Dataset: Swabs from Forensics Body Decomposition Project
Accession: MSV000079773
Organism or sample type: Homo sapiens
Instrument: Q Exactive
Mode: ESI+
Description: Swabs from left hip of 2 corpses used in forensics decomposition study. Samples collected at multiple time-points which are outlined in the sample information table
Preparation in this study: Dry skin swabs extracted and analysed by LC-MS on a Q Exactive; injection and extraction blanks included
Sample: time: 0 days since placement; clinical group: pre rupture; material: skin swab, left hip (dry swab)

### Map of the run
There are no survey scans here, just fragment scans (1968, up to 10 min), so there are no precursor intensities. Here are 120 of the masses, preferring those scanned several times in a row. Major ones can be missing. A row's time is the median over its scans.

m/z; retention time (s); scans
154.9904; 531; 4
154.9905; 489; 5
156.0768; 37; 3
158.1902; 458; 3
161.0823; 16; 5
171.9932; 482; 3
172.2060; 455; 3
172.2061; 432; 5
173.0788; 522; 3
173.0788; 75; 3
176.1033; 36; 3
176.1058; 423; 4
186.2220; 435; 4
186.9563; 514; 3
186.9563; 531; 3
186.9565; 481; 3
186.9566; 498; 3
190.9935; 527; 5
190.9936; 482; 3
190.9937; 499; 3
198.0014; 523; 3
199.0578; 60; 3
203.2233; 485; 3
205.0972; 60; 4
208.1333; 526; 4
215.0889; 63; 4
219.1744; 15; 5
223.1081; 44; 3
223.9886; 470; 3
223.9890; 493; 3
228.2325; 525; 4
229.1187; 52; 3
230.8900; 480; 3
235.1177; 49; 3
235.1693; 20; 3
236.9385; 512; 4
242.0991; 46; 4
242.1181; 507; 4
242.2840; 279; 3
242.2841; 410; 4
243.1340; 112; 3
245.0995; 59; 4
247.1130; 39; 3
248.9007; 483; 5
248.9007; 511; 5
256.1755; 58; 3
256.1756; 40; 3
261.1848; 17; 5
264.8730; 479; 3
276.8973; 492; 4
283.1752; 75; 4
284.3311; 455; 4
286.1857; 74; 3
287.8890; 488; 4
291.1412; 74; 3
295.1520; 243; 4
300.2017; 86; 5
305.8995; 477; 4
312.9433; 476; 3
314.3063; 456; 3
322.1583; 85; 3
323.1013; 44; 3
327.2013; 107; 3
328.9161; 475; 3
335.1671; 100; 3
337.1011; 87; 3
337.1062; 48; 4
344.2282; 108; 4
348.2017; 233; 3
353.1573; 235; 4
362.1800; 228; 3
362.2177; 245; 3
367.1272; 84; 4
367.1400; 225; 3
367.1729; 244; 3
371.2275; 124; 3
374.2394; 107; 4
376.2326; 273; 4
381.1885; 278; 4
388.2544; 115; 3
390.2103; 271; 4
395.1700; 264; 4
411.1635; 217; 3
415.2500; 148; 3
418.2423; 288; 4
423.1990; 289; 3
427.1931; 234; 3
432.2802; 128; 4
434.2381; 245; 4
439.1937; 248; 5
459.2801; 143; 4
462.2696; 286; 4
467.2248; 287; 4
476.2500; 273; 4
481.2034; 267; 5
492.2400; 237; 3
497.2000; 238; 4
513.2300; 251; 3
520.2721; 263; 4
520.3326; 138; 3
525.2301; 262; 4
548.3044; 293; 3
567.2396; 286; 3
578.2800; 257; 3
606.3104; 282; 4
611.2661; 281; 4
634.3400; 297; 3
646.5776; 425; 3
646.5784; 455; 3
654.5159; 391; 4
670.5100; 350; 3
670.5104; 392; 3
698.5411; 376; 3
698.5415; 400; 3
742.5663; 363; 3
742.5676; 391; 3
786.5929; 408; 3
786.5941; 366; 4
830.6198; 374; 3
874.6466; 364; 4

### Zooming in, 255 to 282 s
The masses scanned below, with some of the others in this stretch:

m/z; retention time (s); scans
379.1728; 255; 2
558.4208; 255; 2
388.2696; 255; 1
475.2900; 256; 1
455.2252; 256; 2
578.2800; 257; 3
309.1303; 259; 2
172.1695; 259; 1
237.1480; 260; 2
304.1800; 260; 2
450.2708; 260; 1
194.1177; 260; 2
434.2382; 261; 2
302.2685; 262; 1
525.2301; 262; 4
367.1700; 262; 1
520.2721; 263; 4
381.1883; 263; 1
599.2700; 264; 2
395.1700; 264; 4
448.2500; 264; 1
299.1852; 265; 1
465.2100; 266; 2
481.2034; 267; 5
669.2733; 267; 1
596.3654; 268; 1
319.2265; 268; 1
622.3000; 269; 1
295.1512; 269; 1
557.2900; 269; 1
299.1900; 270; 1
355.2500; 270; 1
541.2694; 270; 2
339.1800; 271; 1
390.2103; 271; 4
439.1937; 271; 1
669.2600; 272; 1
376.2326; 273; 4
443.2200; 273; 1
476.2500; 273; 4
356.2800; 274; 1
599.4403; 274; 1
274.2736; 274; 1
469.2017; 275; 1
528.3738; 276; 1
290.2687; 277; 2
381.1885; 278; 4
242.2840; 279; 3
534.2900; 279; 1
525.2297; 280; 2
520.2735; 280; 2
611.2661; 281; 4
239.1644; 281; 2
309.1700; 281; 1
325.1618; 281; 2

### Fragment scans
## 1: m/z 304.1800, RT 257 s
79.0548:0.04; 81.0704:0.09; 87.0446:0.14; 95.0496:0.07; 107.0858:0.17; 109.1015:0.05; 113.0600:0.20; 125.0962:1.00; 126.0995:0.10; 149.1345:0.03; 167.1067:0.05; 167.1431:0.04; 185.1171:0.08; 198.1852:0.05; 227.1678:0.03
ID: Fragments with one fitting formula: 109.1015 C8H13+, 107.0858 C8H11+, 87.0446 C4H7O2+, 81.0704 C6H9+.

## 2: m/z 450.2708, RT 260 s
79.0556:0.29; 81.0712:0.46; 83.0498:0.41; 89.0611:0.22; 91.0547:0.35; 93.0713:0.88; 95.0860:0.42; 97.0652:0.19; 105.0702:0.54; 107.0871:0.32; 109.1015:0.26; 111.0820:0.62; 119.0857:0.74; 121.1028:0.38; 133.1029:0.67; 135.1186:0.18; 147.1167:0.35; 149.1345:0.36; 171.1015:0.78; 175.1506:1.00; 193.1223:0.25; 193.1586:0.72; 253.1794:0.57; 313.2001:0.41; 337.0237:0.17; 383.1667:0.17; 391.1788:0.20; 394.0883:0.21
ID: Likely formula C21H36O9 ([M+NH4]+, ion C21H40NO9+).

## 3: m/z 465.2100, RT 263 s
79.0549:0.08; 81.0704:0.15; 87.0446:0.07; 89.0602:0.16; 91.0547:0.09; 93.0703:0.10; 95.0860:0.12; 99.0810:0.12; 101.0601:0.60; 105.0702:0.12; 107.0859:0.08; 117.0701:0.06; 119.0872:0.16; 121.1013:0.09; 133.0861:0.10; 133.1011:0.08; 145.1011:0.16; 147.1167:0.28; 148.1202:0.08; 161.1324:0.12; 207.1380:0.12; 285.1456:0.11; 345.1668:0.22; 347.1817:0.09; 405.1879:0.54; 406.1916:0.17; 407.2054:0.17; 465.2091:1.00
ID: Likely formula C22H34O9 ([M+Na]+, ion C22H34NaO9+).
Annotated peaks: m/z 465.2091 C22H34NaO9+ (precursor); m/z 405.1879 C20H30NaO7+; m/z 347.1817 C18H28NaO5+; m/z 345.1668 C18H26NaO5+; m/z 285.1456 C16H22NaO3+; m/z 207.1380 C13H19O2+; m/z 161.1324 C12H17+; m/z 147.1167 C11H15+; m/z 145.1011 C11H13+; m/z 121.1013 C9H13+; m/z 117.0701 C9H9+; m/z 107.0859 C8H11+; m/z 105.0702 C8H9+; m/z 101.0601 C5H9O2+; m/z 99.0810 C6H11O+; m/z 95.0860 C7H11+; m/z 93.0703 C7H9+; m/z 91.0547 C7H7+; m/z 89.0602 C4H9O2+; m/z 87.0446 C4H7O2+; m/z 81.0704 C6H9+; m/z 79.0549 C6H7+

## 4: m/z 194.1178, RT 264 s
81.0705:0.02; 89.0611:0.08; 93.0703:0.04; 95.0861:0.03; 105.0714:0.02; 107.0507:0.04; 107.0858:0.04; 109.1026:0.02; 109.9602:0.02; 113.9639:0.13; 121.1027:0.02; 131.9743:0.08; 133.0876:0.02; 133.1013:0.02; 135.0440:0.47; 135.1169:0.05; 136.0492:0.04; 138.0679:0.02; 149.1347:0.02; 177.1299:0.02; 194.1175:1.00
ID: Ion formula C11H16NO2+; adduct and structure open.
Annotated peaks: m/z 194.1175 C11H16NO2+ (precursor); m/z 135.1169 C10H15+; m/z 135.0440 C8H7O2+; m/z 107.0858 C8H11+; m/z 95.0861 C7H11+; m/z 93.0703 C7H9+; m/z 81.0705 C6H9+

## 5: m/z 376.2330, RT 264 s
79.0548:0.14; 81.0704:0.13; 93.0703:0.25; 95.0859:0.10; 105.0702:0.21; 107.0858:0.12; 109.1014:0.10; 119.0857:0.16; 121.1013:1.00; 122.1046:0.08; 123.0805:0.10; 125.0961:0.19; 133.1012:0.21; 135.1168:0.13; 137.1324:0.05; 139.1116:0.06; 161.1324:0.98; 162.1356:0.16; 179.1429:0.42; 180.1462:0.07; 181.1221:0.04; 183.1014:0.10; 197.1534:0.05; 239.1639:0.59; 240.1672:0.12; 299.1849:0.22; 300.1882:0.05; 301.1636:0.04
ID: Likely formula C18H30O7 ([M+NH4]+, ion C18H34NO7+).
Annotated peaks: m/z 301.1636 C15H25O6+; m/z 299.1849 C16H27O5+; m/z 239.1639 C14H23O3+; m/z 197.1534 C12H21O2+; m/z 183.1014 C10H15O3+; m/z 181.1221 C11H17O2+; m/z 179.1429 C12H19O+; m/z 161.1324 C12H17+; m/z 139.1116 C9H15O+; m/z 137.1324 C10H17+; m/z 135.1168 C10H15+; m/z 125.0961 C8H13O+; m/z 123.0805 C8H11O+; m/z 121.1013 C9H13+; m/z 119.0857 C9H11+; m/z 109.1014 C8H13+; m/z 107.0858 C8H11+; m/z 105.0702 C8H9+; m/z 95.0859 C7H11+; m/z 93.0703 C7H9+; m/z 81.0704 C6H9+; m/z 79.0548 C6H7+

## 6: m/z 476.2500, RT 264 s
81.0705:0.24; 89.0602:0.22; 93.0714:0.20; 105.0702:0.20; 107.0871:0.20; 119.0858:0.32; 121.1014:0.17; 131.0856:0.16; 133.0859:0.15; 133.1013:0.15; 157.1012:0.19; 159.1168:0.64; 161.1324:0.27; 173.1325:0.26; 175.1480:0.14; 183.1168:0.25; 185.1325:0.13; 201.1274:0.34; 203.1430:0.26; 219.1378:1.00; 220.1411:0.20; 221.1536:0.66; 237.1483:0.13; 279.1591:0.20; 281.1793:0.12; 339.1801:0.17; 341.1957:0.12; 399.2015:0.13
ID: Likely formula C22H34O10 ([M+NH4]+, ion C22H38NO10+).
Annotated peaks: m/z 399.2015 C20H31O8+; m/z 341.1957 C18H29O6+; m/z 339.1801 C18H27O6+; m/z 281.1793 C19H23NO+•; m/z 279.1591 C16H23O4+; m/z 237.1483 C14H21O3+; m/z 221.1536 C14H21O2+; m/z 219.1378 C14H19O2+; m/z 203.1430 C14H19O+; m/z 201.1274 C14H17O+; m/z 185.1325 C14H17+; m/z 183.1168 C14H15+; m/z 175.1480 C13H19+; m/z 173.1325 C13H17+; m/z 161.1324 C12H17+; m/z 159.1168 C12H15+; m/z 157.1012 C12H13+; m/z 131.0856 C10H11+; m/z 121.1014 C9H13+; m/z 119.0858 C9H11+; m/z 105.0702 C8H9+; m/z 89.0602 C4H9O2+; m/z 81.0705 C6H9+

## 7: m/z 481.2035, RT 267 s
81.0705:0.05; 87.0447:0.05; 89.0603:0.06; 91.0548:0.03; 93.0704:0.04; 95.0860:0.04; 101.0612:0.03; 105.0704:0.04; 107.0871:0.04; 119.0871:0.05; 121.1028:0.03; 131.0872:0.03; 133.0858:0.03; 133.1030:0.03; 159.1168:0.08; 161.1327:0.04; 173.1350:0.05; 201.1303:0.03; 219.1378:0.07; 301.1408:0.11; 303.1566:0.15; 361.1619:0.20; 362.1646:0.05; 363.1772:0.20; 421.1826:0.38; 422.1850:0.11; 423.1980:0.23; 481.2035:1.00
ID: Likely formula C22H34O10 ([M+Na]+, ion C22H34NaO10+). This ion alone may not settle the call.
Annotated peaks: m/z 481.2035 C22H34NaO10+ (precursor); m/z 423.1980 C20H32NaO8+; m/z 421.1826 C20H30NaO8+; m/z 363.1772 C18H28NaO6+; m/z 361.1619 C18H26NaO6+; m/z 303.1566 C16H24NaO4+; m/z 301.1408 C16H22NaO4+; m/z 219.1378 C14H19O2+; m/z 161.1327 C12H17+; m/z 159.1168 C12H15+; m/z 105.0704 C8H9+; m/z 95.0860 C7H11+; m/z 93.0704 C7H9+; m/z 91.0548 C7H7+; m/z 89.0603 C4H9O2+; m/z 87.0447 C4H7O2+; m/z 81.0705 C6H9+

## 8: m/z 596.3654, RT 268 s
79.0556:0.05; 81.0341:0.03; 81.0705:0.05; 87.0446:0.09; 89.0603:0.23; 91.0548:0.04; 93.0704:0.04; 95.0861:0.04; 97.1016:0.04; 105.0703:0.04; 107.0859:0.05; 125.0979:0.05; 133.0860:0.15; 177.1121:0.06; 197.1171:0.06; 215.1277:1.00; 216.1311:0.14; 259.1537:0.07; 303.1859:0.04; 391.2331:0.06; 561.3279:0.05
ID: Likely formula C28H50O12 ([M+NH4]+, ion C28H54NO12+).
Annotated peaks: m/z 561.3279 C28H49O11+; m/z 391.2331 C19H35O8+; m/z 259.1537 C13H23O5+; m/z 215.1277 C11H19O4+; m/z 197.1171 C11H17O3+; m/z 107.0859 C8H11+; m/z 97.1016 C7H13+; m/z 95.0861 C7H11+; m/z 93.0704 C7H9+; m/z 89.0603 C4H9O2+; m/z 87.0446 C4H7O2+; m/z 81.0705 C6H9+
Chance of each structure for C28H50O12 [M+NH4]+: O=C(O)CCCCCCCC(=O)OCCOCCOCCOCCOCCOC(=O)CCCCCCCC(=O)O (in silico) (10%); none of these (90%)

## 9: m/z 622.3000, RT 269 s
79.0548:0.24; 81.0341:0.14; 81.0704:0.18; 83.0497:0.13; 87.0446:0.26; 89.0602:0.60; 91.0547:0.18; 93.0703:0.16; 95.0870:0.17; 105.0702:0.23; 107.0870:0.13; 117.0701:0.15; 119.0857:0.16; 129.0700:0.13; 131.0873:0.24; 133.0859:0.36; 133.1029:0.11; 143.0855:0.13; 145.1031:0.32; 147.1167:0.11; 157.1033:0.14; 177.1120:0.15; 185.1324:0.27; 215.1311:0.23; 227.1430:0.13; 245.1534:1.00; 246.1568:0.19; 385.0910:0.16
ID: Fragments with one fitting formula: 147.1167 C11H15+, 143.0855 C11H11+, 129.0700 C10H9+, 119.0857 C9H11+, 117.0701 C9H9+, 105.0702 C8H9+, 93.0703 C7H9+, 91.0547 C7H7+, 89.0602 C4H9O2+, 87.0446 C4H7O2+, 83.0497 C5H7O+, 81.0704 C6H9+, 81.0341 C5H5O+, 79.0548 C6H7+. Commonly read as 91.0547 (benzyl or tropylium), 89.0602 (polyethylene glycol unit), though other structures fit.

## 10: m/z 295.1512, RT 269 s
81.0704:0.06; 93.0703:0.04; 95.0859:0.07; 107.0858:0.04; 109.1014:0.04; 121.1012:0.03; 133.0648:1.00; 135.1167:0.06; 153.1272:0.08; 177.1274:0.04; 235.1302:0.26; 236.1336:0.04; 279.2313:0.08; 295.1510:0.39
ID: Tentative formulas, best first: C14H22F3O3+, score 0.13. Mass differences fit C2H4O2 to 235.1302. Fragments with one fitting formula: 135.1167 C10H15+, 95.0859 C7H11+, 81.0704 C6H9+.

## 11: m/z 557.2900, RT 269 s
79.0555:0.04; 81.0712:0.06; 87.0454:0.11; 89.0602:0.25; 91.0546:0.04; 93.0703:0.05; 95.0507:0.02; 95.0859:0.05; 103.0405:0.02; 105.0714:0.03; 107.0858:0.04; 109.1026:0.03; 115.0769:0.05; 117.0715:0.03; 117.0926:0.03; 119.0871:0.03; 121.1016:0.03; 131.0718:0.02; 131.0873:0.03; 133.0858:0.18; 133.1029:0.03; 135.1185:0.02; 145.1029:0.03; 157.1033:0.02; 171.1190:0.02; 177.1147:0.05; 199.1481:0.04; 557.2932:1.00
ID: Fragments with one fitting formula: 121.1016 C9H13+, 107.0858 C8H11+, 95.0859 C7H11+, 93.0703 C7H9+, 91.0546 C7H7+, 89.0602 C4H9O2+. Commonly read as 89.0602 (polyethylene glycol unit), though other structures fit.

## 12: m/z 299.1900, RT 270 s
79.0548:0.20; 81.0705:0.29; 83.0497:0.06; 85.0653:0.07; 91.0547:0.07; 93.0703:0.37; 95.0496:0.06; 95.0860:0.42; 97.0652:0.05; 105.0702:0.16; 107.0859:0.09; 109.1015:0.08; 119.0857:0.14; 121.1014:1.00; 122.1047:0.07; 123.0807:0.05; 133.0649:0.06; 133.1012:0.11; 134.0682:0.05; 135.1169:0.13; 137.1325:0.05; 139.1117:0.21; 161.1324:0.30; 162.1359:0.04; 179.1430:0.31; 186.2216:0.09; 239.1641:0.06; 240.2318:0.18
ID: Fragments with one fitting formula: 161.1324 C12H17+, 137.1325 C10H17+, 135.1169 C10H15+, 121.1014 C9H13+, 119.0857 C9H11+, 109.1015 C8H13+, 107.0859 C8H11+, 105.0702 C8H9+, 95.0860 C7H11+, 95.0496 C6H7O+, 93.0703 C7H9+, 91.0547 C7H7+, 85.0653 C5H9O+, 83.0497 C5H7O+, 81.0705 C6H9+, 79.0548 C6H7+.

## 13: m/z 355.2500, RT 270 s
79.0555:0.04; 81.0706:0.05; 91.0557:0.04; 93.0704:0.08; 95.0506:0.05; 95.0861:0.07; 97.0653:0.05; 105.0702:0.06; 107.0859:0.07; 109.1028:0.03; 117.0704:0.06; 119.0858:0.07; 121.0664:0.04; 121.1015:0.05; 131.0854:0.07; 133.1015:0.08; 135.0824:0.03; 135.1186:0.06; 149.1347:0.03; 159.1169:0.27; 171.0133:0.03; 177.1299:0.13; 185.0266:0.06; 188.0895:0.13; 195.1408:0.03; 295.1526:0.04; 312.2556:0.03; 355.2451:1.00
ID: Fragments with one fitting formula: 131.0854 C10H11+, 121.1015 C9H13+, 119.0858 C9H11+, 117.0704 C9H9+, 107.0859 C8H11+, 105.0702 C8H9+, 97.0653 C6H9O+, 95.0861 C7H11+, 93.0704 C7H9+, 81.0706 C6H9+.

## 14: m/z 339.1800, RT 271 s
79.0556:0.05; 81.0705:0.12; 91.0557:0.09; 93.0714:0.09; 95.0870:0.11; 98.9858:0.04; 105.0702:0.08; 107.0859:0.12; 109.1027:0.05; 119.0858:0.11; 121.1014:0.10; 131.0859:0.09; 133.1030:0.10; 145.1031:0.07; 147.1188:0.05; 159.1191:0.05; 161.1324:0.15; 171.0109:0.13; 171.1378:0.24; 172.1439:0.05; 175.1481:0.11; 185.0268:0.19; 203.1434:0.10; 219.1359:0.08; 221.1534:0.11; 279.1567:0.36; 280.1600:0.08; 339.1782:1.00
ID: Best ion formula, uncertain: C16H28NaO6+. This spectrum alone may not be enough to confirm it.
Annotated peaks: m/z 339.1782 C16H28NaO6+ (precursor); m/z 279.1567 C14H24NaO4+; m/z 221.1534 C14H21O2+; m/z 219.1359 C12H20NaO2+; m/z 203.1434 C14H19O+; m/z 175.1481 C13H19+; m/z 171.1378 C10H19O2+; m/z 161.1324 C12H17+; m/z 131.0859 C10H11+; m/z 121.1014 C9H13+; m/z 119.0858 C9H11+; m/z 107.0859 C8H11+; m/z 105.0702 C8H9+; m/z 81.0705 C6H9+

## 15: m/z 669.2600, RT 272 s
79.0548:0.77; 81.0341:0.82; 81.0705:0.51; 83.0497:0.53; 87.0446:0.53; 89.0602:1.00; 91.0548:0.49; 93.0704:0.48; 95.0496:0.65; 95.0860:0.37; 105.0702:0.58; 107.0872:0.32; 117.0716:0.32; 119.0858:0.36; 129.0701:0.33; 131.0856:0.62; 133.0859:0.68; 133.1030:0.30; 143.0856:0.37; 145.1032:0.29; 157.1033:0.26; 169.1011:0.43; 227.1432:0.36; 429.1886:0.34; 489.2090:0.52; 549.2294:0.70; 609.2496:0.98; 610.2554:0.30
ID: Fragments with one fitting formula: 169.1011 C13H13+, 143.0856 C11H11+, 131.0856 C10H11+, 129.0701 C10H9+, 119.0858 C9H11+, 105.0702 C8H9+, 95.0860 C7H11+, 93.0704 C7H9+, 91.0548 C7H7+, 89.0602 C4H9O2+, 87.0446 C4H7O2+, 83.0497 C5H7O+, 81.0705 C6H9+, 81.0341 C5H5O+, 79.0548 C6H7+. Commonly read as 91.0548 (benzyl or tropylium), 89.0602 (polyethylene glycol unit), though other structures fit.

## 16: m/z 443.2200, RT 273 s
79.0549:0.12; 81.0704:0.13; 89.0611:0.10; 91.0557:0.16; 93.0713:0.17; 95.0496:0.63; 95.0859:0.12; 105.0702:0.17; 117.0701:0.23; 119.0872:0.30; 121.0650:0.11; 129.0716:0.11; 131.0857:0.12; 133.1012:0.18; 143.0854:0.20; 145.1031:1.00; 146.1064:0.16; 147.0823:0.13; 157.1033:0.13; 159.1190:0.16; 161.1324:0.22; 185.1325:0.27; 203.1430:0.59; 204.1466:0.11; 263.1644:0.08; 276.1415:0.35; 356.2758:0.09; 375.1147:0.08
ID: Fragments with one fitting formula: 161.1324 C12H17+, 143.0854 C11H11+, 131.0857 C10H11+, 117.0701 C9H9+, 105.0702 C8H9+, 95.0859 C7H11+, 81.0704 C6H9+, 79.0549 C6H7+.

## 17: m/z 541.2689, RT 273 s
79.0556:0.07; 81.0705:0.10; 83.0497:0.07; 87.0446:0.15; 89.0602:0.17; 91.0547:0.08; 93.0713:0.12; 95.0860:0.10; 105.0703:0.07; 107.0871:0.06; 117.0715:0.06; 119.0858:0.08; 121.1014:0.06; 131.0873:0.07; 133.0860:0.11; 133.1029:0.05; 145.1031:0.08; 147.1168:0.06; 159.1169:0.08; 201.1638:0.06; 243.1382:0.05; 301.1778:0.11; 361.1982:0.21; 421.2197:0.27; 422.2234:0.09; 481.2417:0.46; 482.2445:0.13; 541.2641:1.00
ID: Fragments with one fitting formula: 159.1169 C12H15+, 147.1168 C11H15+, 121.1014 C9H13+, 119.0858 C9H11+, 105.0703 C8H9+, 95.0860 C7H11+, 91.0547 C7H7+, 89.0602 C4H9O2+, 87.0446 C4H7O2+, 83.0497 C5H7O+, 81.0705 C6H9+. Commonly read as 91.0547 (benzyl or tropylium), 89.0602 (polyethylene glycol unit), though other structures fit.

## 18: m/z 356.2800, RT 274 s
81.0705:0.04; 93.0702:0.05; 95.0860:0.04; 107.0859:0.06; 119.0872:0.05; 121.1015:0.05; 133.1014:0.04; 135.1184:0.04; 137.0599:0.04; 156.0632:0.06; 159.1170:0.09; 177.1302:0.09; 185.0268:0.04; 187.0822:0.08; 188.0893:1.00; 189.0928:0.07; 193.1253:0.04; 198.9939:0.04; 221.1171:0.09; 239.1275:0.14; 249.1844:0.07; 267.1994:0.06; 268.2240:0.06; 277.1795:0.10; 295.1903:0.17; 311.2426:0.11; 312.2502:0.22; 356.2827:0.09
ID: Likely formula C18H39NO4 ([M+Na]+, ion C18H39NNaO4+). This ion alone may not settle the call.
Annotated peaks: m/z 312.2502 C16H35NNaO3+; m/z 268.2240 C14H31NNaO2+; m/z 188.0893 C6H15NNaO4+; m/z 159.1170 C12H15+; m/z 156.0632 C5H11NNaO3+; m/z 121.1015 C9H13+; m/z 107.0859 C8H11+; m/z 95.0860 C7H11+; m/z 93.0702 C7H9+

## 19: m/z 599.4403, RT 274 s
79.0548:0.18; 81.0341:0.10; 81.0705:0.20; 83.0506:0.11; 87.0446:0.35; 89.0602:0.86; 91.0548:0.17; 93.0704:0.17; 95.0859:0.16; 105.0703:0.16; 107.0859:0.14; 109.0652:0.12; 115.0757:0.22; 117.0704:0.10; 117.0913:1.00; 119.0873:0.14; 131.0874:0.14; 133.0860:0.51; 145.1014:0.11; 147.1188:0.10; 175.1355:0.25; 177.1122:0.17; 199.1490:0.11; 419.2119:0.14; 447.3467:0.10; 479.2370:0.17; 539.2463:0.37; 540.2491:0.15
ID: Fragments with one fitting formula: 145.1014 C11H13+, 117.0704 C9H9+, 107.0859 C8H11+, 105.0703 C8H9+, 95.0859 C7H11+, 93.0704 C7H9+, 91.0548 C7H7+, 89.0602 C4H9O2+, 87.0446 C4H7O2+, 81.0705 C6H9+, 81.0341 C5H5O+, 79.0548 C6H7+. Commonly read as 91.0548 (benzyl or tropylium), 89.0602 (polyethylene glycol unit), though other structures fit.

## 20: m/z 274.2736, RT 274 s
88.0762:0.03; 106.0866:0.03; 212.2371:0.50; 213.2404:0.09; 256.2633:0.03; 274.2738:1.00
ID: Tentatively Lauryldiethanolamine, CCCCCCCCCCCCN(CCO)CCO or a related isomer (C16H35NO2, [M+H]+). Class: Organonitrogen compounds.
Annotated peaks: m/z 274.2738 C16H36NO2+ (precursor); m/z 256.2633 C16H34NO+; m/z 212.2371 C14H30N+; m/z 106.0866 C4H12NO2+; m/z 88.0762 C4H10NO+

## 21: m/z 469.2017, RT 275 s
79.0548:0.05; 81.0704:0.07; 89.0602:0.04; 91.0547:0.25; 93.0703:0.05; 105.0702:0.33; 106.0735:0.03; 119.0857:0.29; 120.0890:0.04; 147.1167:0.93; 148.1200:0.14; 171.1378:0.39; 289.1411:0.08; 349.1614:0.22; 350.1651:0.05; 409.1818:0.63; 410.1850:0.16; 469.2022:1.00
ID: Likely formula C21H34O10 ([M+Na]+, ion C21H34NaO10+). This ion alone may not settle the call.
Annotated peaks: m/z 469.2022 C21H34NaO10+ (precursor); m/z 409.1818 C19H30NaO8+; m/z 349.1614 C17H26NaO6+; m/z 289.1411 C15H22NaO4+; m/z 171.1378 C10H19O2+; m/z 147.1167 C11H15+; m/z 119.0857 C9H11+; m/z 105.0702 C8H9+; m/z 93.0703 C7H9+; m/z 91.0547 C7H7+; m/z 81.0704 C6H9+; m/z 79.0548 C6H7+

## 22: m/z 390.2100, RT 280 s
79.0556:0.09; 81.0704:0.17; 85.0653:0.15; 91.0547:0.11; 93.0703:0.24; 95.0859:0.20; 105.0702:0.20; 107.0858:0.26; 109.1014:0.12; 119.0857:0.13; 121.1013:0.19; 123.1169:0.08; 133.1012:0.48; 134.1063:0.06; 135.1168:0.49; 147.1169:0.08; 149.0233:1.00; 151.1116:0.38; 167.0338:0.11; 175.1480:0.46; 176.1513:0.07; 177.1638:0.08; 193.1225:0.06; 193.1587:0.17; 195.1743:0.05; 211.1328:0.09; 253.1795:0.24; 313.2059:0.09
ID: Likely formula C18H28O8 ([M+NH4]+, ion C18H32NO8+). A better scan would help confirm this.
Annotated peaks: m/z 253.1795 C15H25O3+; m/z 211.1328 C12H19O3+; m/z 195.1743 C13H23O+; m/z 193.1587 C13H21O+; m/z 193.1225 C12H17O2+; m/z 177.1638 C13H21+; m/z 175.1480 C13H19+; m/z 167.0338 C8H7O4+; m/z 151.1116 C10H15O+; m/z 149.0233 C8H5O3+; m/z 147.1169 C11H15+; m/z 135.1168 C10H15+; m/z 123.1169 C9H15+; m/z 121.1013 C9H13+; m/z 119.0857 C9H11+; m/z 109.1014 C8H13+; m/z 107.0858 C8H11+; m/z 105.0702 C8H9+; m/z 95.0859 C7H11+; m/z 93.0703 C7H9+; m/z 91.0547 C7H7+; m/z 85.0653 C5H9O+; m/z 81.0704 C6H9+

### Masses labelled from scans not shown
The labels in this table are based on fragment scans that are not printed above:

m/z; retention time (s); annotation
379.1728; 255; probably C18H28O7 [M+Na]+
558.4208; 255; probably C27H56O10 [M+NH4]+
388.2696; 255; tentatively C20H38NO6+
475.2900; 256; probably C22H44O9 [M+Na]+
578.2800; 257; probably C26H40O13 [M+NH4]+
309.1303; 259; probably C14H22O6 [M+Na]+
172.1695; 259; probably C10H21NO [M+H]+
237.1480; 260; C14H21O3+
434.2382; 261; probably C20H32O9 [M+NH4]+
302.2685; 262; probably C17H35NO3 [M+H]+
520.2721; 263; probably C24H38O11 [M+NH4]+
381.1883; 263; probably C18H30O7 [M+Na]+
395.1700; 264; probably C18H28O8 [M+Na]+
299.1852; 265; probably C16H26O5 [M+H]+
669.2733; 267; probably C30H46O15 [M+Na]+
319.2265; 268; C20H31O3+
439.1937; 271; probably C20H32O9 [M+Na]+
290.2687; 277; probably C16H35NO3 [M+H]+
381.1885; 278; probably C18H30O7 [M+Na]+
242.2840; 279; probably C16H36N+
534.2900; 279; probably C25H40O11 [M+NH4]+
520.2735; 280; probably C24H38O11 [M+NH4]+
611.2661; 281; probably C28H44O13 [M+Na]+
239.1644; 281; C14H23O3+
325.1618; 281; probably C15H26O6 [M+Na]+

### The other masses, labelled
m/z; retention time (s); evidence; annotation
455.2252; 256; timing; probably [M+Na]+ of the molecule that gives 450.2708 (C21H36O9)
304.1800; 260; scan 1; unassigned
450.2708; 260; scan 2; probably C21H36O9 [M+NH4]+
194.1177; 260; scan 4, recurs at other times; C11H16NO2+ (perhaps background, or a peak's tail)
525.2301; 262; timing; probably [M+Na]+ of the molecule that gives 520.2721 (C24H38O11)
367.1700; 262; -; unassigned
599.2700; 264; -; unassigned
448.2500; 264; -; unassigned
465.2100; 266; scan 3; probably C22H34O9 [M+Na]+
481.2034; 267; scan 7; probably C22H34O10 [M+Na]+
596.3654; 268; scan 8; probably C28H50O12 [M+NH4]+
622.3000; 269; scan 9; unassigned
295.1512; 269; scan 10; unassigned
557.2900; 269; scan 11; unassigned
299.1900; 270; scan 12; unassigned
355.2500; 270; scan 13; unassigned
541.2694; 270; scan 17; unassigned
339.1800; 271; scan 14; tentatively C16H28NaO6+
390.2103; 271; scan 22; probably C18H28O8 [M+NH4]+
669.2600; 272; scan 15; unassigned
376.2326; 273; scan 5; probably C18H30O7 [M+NH4]+
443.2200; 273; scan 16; unassigned
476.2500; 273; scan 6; probably C22H34O10 [M+NH4]+
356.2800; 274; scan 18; probably C18H39NO4 [M+Na]+
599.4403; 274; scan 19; unassigned
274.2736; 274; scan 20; tentatively Lauryldiethanolamine or an isomer, C16H35NO2 [M+H]+, usually a lab contaminant
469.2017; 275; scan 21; probably C21H34O10 [M+Na]+
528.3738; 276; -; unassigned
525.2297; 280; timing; probably [M+Na]+ of the molecule that gives 520.2735 (C24H38O11)
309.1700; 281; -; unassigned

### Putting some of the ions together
- At 260 s, 2 masses probably come from one molecule, C21H36O9: 450.2708 [M+NH4]+ and 455.2252 [M+Na]+.
- At 263 s, 2 masses probably come from one molecule, C24H38O11: 520.2721 [M+NH4]+ and 525.2301 [M+Na]+.
- At 280 s, 2 masses probably come from one molecule, C24H38O11: 520.2735 [M+NH4]+ and 525.2297 [M+Na]+.